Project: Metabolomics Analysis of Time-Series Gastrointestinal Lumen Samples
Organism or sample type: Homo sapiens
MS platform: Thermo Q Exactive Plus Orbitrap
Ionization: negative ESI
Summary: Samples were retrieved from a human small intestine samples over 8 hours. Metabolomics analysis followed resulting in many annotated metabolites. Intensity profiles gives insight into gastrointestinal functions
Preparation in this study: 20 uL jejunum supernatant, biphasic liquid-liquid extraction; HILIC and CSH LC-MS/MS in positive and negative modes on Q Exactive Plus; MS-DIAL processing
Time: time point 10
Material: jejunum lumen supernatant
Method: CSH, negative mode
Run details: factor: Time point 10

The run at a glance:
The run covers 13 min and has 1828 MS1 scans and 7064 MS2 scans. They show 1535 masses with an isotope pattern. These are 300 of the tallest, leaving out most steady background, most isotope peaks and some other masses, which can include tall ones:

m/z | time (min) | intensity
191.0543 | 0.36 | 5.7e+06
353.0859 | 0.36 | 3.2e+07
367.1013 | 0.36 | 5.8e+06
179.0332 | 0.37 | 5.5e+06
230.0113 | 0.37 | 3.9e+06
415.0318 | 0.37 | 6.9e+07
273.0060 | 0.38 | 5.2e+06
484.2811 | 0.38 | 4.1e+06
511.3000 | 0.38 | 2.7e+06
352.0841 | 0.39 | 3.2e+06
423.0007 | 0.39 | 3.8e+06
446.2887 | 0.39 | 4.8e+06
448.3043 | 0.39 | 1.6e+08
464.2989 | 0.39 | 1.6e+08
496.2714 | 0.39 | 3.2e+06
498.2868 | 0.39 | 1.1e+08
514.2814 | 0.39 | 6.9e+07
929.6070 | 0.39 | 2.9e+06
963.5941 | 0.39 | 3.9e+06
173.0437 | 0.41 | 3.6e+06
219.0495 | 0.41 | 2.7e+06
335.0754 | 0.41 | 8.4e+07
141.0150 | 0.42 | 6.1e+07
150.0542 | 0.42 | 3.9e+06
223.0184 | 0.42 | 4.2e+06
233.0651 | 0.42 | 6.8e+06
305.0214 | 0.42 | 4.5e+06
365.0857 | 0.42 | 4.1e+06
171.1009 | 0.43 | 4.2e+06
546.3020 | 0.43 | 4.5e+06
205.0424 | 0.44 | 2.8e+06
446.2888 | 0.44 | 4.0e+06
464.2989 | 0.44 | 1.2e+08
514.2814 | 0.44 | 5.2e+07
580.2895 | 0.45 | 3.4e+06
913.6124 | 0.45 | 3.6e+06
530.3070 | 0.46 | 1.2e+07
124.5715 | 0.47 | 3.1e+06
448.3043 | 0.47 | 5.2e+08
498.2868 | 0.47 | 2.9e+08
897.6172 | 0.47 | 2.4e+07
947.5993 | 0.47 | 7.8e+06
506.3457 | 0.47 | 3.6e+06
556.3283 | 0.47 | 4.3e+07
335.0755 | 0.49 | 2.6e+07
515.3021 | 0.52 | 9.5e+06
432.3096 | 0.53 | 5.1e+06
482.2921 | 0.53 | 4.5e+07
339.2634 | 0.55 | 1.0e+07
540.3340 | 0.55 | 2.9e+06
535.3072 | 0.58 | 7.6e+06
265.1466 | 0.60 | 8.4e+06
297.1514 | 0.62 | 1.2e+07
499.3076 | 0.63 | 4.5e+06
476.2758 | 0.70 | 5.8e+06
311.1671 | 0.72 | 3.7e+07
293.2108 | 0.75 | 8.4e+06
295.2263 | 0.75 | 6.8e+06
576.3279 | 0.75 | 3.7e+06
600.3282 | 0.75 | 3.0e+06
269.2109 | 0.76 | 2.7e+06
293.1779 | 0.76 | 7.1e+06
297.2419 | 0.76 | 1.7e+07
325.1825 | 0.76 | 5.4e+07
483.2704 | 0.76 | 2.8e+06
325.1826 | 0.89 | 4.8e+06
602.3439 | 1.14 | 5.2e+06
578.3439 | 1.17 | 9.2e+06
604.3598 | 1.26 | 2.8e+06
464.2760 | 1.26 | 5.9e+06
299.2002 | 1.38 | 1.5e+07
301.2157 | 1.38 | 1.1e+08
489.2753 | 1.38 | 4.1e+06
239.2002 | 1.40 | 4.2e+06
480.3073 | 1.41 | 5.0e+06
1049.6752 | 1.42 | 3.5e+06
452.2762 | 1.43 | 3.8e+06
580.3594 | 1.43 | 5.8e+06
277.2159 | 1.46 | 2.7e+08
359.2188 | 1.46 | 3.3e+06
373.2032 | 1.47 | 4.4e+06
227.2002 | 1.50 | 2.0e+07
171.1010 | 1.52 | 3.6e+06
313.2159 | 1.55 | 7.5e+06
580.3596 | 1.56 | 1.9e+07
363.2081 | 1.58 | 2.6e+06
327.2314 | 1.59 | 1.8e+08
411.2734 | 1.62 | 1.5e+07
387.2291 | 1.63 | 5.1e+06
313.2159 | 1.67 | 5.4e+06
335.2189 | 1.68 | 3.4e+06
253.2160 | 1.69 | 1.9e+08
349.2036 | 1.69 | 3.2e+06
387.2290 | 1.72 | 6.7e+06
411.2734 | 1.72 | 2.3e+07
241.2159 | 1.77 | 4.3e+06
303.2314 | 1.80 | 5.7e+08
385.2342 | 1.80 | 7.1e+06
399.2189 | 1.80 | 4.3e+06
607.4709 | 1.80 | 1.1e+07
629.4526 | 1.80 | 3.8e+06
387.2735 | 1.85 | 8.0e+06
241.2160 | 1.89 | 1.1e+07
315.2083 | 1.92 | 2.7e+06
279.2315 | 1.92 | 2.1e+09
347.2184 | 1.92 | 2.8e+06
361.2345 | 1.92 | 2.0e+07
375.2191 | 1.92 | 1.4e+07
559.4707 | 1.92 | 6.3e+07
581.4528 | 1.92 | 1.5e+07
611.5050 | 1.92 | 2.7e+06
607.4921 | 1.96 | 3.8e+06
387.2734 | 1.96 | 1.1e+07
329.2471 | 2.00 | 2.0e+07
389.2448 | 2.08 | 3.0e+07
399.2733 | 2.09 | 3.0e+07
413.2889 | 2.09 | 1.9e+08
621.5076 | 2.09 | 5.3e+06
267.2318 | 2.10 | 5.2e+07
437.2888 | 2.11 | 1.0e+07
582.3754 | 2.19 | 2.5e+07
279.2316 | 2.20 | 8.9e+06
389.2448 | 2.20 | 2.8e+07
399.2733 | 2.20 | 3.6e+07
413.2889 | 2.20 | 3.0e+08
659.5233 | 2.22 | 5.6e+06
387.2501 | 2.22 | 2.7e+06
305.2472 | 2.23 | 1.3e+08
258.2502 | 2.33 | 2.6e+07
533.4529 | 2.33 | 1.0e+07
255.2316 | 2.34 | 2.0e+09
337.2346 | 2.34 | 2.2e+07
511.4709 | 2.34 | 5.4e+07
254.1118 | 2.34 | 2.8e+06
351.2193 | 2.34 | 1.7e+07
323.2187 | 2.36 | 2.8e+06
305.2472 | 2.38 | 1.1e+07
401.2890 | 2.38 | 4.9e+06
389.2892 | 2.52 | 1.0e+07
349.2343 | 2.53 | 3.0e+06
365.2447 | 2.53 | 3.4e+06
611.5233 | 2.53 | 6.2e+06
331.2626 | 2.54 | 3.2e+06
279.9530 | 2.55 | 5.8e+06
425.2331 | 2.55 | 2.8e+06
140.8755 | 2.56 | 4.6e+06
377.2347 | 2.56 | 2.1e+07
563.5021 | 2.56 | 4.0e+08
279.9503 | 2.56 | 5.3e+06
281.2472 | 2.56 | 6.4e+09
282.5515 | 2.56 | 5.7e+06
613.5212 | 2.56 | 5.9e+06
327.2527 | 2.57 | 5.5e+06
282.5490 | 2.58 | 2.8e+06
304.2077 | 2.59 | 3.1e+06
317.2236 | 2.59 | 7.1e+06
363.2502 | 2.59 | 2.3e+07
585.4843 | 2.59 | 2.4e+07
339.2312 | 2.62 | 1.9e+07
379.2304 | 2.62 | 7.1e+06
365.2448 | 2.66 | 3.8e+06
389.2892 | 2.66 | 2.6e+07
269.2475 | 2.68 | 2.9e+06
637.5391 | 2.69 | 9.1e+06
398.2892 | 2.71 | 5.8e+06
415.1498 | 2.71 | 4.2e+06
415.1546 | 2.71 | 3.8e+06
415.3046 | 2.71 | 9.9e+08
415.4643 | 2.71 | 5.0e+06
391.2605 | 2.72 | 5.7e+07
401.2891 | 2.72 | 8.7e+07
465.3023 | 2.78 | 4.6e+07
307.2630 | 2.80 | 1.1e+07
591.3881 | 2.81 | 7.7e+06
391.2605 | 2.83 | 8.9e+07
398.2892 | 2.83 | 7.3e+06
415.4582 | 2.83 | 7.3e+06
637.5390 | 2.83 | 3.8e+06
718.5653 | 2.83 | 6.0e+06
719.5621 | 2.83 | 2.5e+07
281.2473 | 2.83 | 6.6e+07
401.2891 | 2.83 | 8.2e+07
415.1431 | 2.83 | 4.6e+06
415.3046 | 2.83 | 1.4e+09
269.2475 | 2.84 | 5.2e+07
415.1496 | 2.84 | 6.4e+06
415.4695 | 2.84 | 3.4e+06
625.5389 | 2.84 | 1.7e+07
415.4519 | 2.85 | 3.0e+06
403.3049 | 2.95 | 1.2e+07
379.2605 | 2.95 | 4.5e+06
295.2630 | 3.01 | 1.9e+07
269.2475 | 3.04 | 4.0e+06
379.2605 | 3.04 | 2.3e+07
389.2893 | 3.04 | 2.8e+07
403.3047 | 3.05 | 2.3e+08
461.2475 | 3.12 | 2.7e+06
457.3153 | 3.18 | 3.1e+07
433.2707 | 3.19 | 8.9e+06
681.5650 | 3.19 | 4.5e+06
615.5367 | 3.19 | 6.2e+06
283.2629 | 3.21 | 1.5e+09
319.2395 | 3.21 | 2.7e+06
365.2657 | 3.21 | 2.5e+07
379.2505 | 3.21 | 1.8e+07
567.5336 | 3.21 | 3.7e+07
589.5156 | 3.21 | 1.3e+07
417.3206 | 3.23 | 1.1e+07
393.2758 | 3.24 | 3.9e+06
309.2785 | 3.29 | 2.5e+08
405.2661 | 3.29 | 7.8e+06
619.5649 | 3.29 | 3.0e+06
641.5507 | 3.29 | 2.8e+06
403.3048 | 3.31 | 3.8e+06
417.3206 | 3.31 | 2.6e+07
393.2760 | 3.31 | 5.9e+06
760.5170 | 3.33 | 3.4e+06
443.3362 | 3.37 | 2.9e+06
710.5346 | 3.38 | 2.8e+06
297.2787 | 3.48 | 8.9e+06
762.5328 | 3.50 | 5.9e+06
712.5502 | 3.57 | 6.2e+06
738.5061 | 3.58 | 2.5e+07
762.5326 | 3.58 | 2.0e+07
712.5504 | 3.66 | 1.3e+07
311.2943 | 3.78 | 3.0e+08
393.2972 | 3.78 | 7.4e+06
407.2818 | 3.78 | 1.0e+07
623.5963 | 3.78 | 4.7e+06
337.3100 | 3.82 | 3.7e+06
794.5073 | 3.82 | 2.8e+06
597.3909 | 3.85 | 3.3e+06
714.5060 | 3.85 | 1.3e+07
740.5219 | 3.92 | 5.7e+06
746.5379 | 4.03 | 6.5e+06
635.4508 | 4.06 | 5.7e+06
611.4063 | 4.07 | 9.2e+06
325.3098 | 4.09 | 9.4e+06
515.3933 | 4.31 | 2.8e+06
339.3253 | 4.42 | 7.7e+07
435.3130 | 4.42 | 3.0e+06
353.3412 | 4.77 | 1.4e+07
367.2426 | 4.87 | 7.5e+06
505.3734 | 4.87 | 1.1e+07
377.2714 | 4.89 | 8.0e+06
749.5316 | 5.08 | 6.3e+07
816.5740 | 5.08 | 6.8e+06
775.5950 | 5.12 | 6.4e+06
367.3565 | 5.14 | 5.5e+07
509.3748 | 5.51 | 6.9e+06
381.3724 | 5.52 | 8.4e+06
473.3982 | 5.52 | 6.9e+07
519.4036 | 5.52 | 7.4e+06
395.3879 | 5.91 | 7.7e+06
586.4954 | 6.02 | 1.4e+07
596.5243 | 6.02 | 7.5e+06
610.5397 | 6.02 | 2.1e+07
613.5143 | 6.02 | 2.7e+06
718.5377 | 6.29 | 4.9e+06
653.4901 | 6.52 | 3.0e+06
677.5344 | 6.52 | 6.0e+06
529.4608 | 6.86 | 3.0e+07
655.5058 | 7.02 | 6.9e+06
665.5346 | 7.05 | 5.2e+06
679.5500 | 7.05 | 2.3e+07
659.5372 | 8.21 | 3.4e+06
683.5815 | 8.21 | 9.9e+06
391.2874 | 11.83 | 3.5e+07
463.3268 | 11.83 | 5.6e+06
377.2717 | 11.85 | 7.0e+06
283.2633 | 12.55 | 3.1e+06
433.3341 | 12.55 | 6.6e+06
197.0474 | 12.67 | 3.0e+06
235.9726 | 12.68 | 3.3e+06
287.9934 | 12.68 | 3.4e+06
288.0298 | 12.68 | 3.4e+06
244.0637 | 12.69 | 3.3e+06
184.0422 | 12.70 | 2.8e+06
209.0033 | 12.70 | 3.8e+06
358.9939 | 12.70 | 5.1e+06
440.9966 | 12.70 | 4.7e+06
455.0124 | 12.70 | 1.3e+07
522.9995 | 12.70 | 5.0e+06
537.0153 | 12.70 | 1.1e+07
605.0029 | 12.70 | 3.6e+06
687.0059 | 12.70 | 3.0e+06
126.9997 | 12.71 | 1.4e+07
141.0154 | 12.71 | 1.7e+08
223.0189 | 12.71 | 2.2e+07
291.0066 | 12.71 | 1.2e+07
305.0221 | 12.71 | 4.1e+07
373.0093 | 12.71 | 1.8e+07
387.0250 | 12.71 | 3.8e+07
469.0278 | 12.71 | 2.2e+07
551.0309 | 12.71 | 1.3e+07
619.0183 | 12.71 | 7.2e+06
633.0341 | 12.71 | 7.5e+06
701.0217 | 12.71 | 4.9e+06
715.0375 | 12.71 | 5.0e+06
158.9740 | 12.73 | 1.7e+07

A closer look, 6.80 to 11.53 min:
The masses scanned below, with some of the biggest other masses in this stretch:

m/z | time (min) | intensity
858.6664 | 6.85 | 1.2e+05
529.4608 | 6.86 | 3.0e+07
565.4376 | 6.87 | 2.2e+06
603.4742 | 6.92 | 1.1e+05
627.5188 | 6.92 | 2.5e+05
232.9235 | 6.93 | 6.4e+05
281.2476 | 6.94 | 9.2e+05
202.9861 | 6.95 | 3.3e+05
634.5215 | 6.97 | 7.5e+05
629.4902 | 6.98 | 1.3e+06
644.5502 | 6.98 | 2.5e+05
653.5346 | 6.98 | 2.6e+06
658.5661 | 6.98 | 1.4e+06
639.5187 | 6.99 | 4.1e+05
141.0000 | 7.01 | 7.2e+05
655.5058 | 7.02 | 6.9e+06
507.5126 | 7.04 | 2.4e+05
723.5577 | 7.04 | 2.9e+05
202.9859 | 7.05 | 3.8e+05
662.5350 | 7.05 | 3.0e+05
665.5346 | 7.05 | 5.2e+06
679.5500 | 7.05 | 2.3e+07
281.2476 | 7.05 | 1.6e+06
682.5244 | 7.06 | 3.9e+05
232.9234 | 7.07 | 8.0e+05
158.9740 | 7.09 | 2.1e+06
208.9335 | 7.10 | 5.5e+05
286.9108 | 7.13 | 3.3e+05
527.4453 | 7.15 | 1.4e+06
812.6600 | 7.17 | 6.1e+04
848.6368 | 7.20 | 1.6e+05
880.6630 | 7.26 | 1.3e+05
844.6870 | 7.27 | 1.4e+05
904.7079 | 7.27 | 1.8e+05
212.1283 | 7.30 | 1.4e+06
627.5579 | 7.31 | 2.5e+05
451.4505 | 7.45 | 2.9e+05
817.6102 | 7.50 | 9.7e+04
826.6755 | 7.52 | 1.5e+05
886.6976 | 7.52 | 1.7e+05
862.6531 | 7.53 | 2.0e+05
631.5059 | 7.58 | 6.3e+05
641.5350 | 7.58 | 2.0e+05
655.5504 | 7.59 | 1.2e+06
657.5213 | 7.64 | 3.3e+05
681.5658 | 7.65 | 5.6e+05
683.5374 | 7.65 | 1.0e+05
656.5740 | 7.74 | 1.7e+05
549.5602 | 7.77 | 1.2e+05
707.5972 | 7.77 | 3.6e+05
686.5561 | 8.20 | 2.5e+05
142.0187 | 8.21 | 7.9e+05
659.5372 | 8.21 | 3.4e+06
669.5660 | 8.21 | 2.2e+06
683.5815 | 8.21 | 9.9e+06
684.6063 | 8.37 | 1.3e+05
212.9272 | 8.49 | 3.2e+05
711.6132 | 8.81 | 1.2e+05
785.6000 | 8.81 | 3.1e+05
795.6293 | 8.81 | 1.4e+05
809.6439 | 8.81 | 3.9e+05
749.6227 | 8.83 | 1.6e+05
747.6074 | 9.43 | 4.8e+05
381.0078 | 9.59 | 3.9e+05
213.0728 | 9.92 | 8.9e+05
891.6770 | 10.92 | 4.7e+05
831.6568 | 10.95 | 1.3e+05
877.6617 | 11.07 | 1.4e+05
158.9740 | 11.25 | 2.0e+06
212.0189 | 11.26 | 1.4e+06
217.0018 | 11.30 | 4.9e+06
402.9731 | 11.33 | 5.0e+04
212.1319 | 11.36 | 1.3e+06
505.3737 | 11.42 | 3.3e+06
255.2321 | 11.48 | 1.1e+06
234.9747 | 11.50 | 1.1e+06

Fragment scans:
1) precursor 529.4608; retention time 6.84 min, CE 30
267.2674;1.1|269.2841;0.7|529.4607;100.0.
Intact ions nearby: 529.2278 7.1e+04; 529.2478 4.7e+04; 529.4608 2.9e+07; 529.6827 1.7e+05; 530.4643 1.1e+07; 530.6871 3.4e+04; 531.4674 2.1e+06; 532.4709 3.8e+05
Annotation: The ion is C35H61O3-. Class: Fatty Acyls.
Peak assignments: 267.2674 = C18H35O-; 269.2841 = C18H37O-; 529.4607 = C35H61O3- precursor

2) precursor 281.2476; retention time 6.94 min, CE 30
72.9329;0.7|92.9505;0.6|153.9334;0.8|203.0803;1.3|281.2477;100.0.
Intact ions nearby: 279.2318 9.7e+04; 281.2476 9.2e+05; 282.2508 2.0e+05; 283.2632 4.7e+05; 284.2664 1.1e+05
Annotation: The ion is C18H33O2-.

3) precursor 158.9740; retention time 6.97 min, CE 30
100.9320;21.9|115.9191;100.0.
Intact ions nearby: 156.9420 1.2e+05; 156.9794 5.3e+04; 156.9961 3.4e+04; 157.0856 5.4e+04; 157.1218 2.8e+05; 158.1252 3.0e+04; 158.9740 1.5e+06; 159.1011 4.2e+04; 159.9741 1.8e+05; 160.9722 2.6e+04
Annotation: Likely inorganic or metal-containing ion.

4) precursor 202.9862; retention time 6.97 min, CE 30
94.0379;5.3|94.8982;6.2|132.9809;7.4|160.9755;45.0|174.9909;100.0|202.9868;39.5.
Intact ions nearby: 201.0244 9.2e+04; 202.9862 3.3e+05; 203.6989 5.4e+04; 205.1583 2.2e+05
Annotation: Mass differences fit CO to 174.9909, C2H2O to 160.9755. Tentative formulas, best first: C6H4ClN2O4-, score 0.16.

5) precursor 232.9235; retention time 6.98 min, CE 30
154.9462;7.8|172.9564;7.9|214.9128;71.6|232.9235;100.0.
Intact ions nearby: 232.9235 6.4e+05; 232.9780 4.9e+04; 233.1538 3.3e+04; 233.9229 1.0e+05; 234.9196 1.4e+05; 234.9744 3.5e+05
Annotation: Likely inorganic or metal-containing ion.

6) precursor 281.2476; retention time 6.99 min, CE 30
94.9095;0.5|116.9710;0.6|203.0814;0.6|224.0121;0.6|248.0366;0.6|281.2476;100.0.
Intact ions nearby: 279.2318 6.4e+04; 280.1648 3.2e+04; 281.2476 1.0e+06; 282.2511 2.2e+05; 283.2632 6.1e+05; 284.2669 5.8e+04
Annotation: Tentative composition C18H33O2-.

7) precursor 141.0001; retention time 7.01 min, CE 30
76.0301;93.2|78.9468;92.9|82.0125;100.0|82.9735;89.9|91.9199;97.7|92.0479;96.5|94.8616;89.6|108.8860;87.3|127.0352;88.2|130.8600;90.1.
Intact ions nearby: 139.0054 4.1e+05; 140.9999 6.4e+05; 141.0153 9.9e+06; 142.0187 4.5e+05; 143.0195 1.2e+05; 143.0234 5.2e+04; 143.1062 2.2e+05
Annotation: Likely inorganic or metal-containing ion. The spectrum may be mixed.

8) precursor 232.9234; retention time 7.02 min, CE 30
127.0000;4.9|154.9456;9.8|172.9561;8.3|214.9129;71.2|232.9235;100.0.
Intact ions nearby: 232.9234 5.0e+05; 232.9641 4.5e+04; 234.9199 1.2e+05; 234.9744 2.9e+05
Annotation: Likely inorganic or metal-containing ion.

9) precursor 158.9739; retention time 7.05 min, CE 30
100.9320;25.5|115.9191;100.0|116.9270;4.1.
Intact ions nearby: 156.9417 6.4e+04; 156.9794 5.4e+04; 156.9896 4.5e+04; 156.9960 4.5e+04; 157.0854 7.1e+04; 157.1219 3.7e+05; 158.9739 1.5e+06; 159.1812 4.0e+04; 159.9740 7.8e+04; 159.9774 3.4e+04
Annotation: Likely inorganic or metal-containing ion.

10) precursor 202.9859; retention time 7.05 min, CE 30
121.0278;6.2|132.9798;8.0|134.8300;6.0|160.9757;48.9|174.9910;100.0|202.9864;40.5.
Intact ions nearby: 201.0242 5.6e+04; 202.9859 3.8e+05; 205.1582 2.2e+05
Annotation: Mass differences fit CO to 174.9910, C2H2O to 160.9757. Tentative formulas, best first: C6H4ClN2O4-, score 0.25.

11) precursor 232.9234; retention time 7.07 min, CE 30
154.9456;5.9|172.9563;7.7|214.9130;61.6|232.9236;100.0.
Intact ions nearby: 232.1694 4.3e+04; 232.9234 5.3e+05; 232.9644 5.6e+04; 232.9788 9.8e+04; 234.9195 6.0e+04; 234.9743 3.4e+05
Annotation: Likely inorganic or metal-containing ion.

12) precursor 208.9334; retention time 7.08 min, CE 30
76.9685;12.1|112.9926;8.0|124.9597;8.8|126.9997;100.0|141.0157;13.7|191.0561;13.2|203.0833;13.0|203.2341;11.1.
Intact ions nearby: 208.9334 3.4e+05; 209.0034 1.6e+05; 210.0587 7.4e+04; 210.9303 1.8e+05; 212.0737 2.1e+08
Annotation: Likely magnesium adduct ion: MgC3H2O7Cl-.

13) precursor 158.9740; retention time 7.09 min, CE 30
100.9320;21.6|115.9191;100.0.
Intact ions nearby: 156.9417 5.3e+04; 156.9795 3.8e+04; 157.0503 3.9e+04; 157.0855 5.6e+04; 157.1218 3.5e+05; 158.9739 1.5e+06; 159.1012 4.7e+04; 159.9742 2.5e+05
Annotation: Likely inorganic or metal-containing ion.

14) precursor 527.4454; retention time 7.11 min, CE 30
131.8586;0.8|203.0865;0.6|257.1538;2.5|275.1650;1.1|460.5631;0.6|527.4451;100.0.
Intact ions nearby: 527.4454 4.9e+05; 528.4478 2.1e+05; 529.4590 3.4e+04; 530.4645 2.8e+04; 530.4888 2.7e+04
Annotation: Ion C35H59O3-, likely [M-H]- of C35H60O3; structure open.

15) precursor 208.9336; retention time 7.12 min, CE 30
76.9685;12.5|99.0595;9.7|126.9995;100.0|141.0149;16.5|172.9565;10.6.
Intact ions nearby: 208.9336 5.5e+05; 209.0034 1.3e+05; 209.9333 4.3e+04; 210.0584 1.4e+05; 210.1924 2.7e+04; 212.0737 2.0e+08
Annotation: Likely magnesium adduct ion: MgC3H2O7Cl-.

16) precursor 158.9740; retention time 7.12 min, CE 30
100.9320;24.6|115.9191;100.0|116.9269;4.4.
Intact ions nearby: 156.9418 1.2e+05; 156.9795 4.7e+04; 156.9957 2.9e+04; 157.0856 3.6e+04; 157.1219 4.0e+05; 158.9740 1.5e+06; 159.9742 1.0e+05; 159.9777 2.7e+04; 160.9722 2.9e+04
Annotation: Likely inorganic or metal-containing ion.

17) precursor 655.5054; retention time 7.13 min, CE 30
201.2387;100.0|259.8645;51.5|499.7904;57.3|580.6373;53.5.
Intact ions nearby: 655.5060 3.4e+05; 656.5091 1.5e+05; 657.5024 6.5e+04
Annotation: Likely inorganic or metal-containing ion.

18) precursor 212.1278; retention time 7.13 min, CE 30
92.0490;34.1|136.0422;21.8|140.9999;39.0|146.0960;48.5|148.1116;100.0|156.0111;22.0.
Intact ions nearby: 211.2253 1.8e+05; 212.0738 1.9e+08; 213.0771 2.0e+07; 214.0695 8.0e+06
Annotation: Mass differences fit CH2O2 + H2O to 148.1116. The spectrum may be mixed.

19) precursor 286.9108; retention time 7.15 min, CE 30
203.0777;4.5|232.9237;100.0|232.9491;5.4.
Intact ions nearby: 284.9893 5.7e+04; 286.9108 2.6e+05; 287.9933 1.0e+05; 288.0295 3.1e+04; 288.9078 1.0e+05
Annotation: Tentative formulas, best first: C10H5BrClO3-, score 0.46.

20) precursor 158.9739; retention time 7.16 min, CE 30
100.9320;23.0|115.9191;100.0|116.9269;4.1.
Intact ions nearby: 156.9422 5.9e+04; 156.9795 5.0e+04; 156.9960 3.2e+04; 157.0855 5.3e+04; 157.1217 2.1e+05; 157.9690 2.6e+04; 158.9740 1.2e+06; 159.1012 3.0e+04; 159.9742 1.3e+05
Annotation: Likely inorganic or metal-containing ion.

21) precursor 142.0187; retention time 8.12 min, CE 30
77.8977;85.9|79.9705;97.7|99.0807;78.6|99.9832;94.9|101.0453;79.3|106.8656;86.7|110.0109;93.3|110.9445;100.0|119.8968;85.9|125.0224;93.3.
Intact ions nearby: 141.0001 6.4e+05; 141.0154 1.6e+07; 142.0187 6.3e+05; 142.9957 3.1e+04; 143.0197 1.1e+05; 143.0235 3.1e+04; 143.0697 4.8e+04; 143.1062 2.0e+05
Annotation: Likely inorganic or metal-containing ion.

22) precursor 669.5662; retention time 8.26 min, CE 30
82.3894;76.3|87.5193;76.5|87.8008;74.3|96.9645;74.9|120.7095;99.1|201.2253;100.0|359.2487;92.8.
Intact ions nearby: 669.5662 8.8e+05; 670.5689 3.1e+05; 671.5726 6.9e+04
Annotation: Tentative composition C40H77O7-. This scan alone may not settle the call. Some main peaks are unassigned, so the spectrum may be mixed.

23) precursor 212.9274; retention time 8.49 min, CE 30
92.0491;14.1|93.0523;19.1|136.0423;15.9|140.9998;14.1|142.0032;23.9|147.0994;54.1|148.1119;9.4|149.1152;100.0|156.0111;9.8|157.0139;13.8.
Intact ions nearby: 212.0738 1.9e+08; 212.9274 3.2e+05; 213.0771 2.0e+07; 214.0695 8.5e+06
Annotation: Not annotated. The spectrum may be mixed.

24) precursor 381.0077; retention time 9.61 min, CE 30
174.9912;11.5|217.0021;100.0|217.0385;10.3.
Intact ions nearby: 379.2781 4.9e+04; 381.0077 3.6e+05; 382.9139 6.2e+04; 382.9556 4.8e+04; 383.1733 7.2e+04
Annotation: Tentative formulas, best first: C13H15Cl2N2O5S-, score 0.46.

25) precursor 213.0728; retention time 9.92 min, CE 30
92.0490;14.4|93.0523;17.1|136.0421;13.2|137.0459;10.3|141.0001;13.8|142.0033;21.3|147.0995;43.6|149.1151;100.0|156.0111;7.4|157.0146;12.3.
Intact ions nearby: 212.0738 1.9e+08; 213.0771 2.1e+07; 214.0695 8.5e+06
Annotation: No annotation. The spectrum may be mixed.

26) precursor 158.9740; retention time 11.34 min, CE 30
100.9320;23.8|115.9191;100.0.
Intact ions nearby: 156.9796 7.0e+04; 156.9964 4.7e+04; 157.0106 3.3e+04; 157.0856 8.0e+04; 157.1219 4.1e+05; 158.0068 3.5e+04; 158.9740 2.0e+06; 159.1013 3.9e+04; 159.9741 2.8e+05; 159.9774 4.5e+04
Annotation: Likely inorganic or metal-containing ion.

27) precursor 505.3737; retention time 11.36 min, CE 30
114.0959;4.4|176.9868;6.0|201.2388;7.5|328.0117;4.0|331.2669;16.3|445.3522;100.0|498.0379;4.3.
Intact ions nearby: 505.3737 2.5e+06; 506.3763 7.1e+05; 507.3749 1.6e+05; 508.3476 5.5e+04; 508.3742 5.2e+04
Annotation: Tentative composition C27H53O8-. This scan alone may not settle the call.
Peak assignments: 445.3522 = C25H49O6- (loss of C2H4O2)

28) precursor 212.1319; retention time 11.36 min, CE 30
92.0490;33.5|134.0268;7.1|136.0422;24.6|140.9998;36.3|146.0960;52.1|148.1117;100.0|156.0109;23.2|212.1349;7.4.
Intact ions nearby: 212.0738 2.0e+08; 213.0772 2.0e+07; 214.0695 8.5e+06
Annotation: Unknown. The spectrum may be mixed.

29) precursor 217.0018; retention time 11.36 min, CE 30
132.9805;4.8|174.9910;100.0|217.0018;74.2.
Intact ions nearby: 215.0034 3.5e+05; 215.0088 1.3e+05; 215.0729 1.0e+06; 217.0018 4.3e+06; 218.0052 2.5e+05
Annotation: Mass differences fit C2H2O to 174.9910. Tentative formulas, best first: C6H6N2O5P-, score 0.18.

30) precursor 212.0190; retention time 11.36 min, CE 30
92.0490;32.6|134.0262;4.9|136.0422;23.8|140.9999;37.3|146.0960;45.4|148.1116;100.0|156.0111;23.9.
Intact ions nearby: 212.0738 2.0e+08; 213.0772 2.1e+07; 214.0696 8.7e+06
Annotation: Unknown. The spectrum may be mixed.

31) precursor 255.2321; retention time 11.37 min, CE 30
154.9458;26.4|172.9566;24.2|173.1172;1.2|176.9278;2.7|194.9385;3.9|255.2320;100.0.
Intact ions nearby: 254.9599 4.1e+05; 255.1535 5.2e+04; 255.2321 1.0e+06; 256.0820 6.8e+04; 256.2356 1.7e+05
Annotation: Tentative composition C16H31O2-.

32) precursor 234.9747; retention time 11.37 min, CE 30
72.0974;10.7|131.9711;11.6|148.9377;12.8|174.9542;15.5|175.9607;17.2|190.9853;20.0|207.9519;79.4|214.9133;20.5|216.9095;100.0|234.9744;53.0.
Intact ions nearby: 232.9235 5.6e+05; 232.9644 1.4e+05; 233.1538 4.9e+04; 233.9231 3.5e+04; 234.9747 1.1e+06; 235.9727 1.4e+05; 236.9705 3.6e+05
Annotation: Likely inorganic or metal-containing ion.

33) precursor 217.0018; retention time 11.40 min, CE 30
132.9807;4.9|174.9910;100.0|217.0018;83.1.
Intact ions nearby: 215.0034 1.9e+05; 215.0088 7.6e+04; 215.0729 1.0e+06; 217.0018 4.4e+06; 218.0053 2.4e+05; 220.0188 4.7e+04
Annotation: Mass differences fit C2H2O to 174.9910. Tentative formulas, best first: C6H6N2O5P-, score 0.12.

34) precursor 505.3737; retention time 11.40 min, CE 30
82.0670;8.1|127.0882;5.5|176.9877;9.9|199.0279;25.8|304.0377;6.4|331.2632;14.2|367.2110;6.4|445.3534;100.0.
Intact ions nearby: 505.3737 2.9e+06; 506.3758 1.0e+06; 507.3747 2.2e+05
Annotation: Tentative composition C27H53O8-. This scan alone may not settle the call.

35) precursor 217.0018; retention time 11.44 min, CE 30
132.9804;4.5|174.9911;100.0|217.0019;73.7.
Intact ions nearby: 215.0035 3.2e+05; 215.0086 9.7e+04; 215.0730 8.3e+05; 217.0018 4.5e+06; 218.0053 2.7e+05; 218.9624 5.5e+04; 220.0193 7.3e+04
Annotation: Mass differences fit C2H2O to 174.9911. Tentative formulas, best first: C6H6N2O5P-, score 0.14.

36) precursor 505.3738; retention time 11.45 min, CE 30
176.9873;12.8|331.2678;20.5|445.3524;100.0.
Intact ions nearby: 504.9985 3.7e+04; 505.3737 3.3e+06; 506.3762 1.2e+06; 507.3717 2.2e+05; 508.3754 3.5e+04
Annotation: Tentative composition C27H53O8-. This scan alone may not settle the call.
Peak assignments: 445.3524 = C25H49O6- (loss of C2H4O2)

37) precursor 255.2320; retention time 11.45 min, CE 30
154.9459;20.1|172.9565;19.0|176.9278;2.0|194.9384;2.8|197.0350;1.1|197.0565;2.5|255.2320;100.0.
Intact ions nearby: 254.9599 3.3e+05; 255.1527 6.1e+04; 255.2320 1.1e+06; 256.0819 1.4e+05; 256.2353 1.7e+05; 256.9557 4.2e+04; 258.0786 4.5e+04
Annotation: Tentative composition C16H31O2-.

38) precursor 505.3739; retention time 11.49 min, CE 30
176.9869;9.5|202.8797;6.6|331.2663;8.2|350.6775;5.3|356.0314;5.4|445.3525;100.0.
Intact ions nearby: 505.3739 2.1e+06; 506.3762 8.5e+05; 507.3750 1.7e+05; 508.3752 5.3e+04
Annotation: Tentative composition C27H53O8-. This scan alone may not settle the call.
Peak assignments: 445.3525 = C25H49O6- (loss of C2H4O2)

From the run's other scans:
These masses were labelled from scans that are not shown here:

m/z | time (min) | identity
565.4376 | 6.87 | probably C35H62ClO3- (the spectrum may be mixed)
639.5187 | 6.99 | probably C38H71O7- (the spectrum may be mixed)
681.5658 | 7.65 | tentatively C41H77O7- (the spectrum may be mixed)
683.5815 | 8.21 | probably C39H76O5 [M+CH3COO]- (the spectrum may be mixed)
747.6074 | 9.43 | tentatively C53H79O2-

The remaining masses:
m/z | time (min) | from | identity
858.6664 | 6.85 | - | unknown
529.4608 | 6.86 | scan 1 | C35H61O3-
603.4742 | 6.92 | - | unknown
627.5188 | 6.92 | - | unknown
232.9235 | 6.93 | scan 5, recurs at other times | probably an inorganic or metal-containing ion (perhaps background, or a peak's tail)
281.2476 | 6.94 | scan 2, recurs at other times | probably C18H33O2- (perhaps background, or a peak's tail)
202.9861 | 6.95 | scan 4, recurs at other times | unknown (perhaps background, or a peak's tail)
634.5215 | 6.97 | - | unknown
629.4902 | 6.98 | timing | probably [M+Cl]- of the molecule that gives 639.5187 (C37H70O5)
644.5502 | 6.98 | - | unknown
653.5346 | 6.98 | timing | probably [M+CH3COO]- of the molecule that gives 639.5187 (C37H70O5)
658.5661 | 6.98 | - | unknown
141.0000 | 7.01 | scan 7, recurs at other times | probably an inorganic or metal-containing ion (perhaps background, or a peak's tail)
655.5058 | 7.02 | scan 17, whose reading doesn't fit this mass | unknown
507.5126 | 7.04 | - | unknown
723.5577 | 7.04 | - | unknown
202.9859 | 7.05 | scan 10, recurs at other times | unknown (perhaps background, or a peak's tail)
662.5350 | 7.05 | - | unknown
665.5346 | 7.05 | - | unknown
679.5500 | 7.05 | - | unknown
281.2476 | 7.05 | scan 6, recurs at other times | tentatively C18H33O2- (perhaps background, or a peak's tail)
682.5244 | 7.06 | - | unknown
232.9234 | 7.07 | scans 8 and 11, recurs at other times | probably an inorganic or metal-containing ion (perhaps background, or a peak's tail)
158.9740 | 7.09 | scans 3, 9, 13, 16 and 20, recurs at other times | probably an inorganic or metal-containing ion (perhaps background, or a peak's tail)
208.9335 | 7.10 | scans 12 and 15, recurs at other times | probably a magnesium adduct ion (perhaps background, or a peak's tail)
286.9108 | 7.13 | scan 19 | unknown
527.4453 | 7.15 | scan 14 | probably C35H60O3 [M-H]-
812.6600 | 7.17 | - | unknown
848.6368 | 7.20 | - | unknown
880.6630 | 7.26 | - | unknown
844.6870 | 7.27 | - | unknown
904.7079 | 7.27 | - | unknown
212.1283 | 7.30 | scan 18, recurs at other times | unknown (perhaps background, or a peak's tail)
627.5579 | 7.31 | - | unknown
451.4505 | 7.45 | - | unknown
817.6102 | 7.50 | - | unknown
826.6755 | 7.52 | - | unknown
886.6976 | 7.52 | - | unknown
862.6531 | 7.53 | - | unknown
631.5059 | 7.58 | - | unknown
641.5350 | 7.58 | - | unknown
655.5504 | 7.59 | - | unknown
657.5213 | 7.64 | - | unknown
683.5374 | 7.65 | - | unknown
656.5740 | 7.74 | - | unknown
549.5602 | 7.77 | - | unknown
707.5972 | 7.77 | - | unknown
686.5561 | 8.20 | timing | probably [M+NO3]- of the molecule that gives 683.5815 (C39H76O5)
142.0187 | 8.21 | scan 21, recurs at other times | probably an inorganic or metal-containing ion (perhaps background, or a peak's tail)
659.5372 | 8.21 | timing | probably [M+Cl]- of the molecule that gives 683.5815 (C39H76O5)
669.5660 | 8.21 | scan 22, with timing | probably [M+HCOO]- of the molecule that gives 683.5815 (C39H76O5)
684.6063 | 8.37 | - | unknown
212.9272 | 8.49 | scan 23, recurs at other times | unknown (perhaps background, or a peak's tail)
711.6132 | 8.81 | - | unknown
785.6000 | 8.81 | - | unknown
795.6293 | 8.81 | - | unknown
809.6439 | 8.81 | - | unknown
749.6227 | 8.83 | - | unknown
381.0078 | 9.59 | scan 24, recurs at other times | unknown (perhaps background, or a peak's tail)
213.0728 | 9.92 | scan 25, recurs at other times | unknown (perhaps background, or a peak's tail)
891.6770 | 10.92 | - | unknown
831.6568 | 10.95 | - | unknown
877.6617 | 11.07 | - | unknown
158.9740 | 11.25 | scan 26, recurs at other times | probably an inorganic or metal-containing ion (perhaps background, or a peak's tail)
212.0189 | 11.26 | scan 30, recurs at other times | unknown (perhaps background, or a peak's tail)
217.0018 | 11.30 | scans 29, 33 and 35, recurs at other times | unknown (perhaps background, or a peak's tail)
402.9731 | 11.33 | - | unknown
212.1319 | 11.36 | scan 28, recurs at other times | unknown (perhaps background, or a peak's tail)
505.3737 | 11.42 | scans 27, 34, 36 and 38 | tentatively C27H53O8-
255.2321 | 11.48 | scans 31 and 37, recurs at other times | tentatively C16H31O2- (perhaps background, or a peak's tail)
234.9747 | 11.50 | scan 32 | probably an inorganic or metal-containing ion

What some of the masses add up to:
- At 6.99 min, 3 masses probably come from one molecule, C37H70O5: 639.5187 [M+HCOO]-, 653.5346 [M+CH3COO]- and 629.4902 [M+Cl]-.
- At 8.21 min, 4 masses probably come from one molecule, C39H76O5: 683.5815 [M+CH3COO]-, 669.5660 [M+HCOO]-, 659.5372 [M+Cl]- and 686.5561 [M+NO3]-.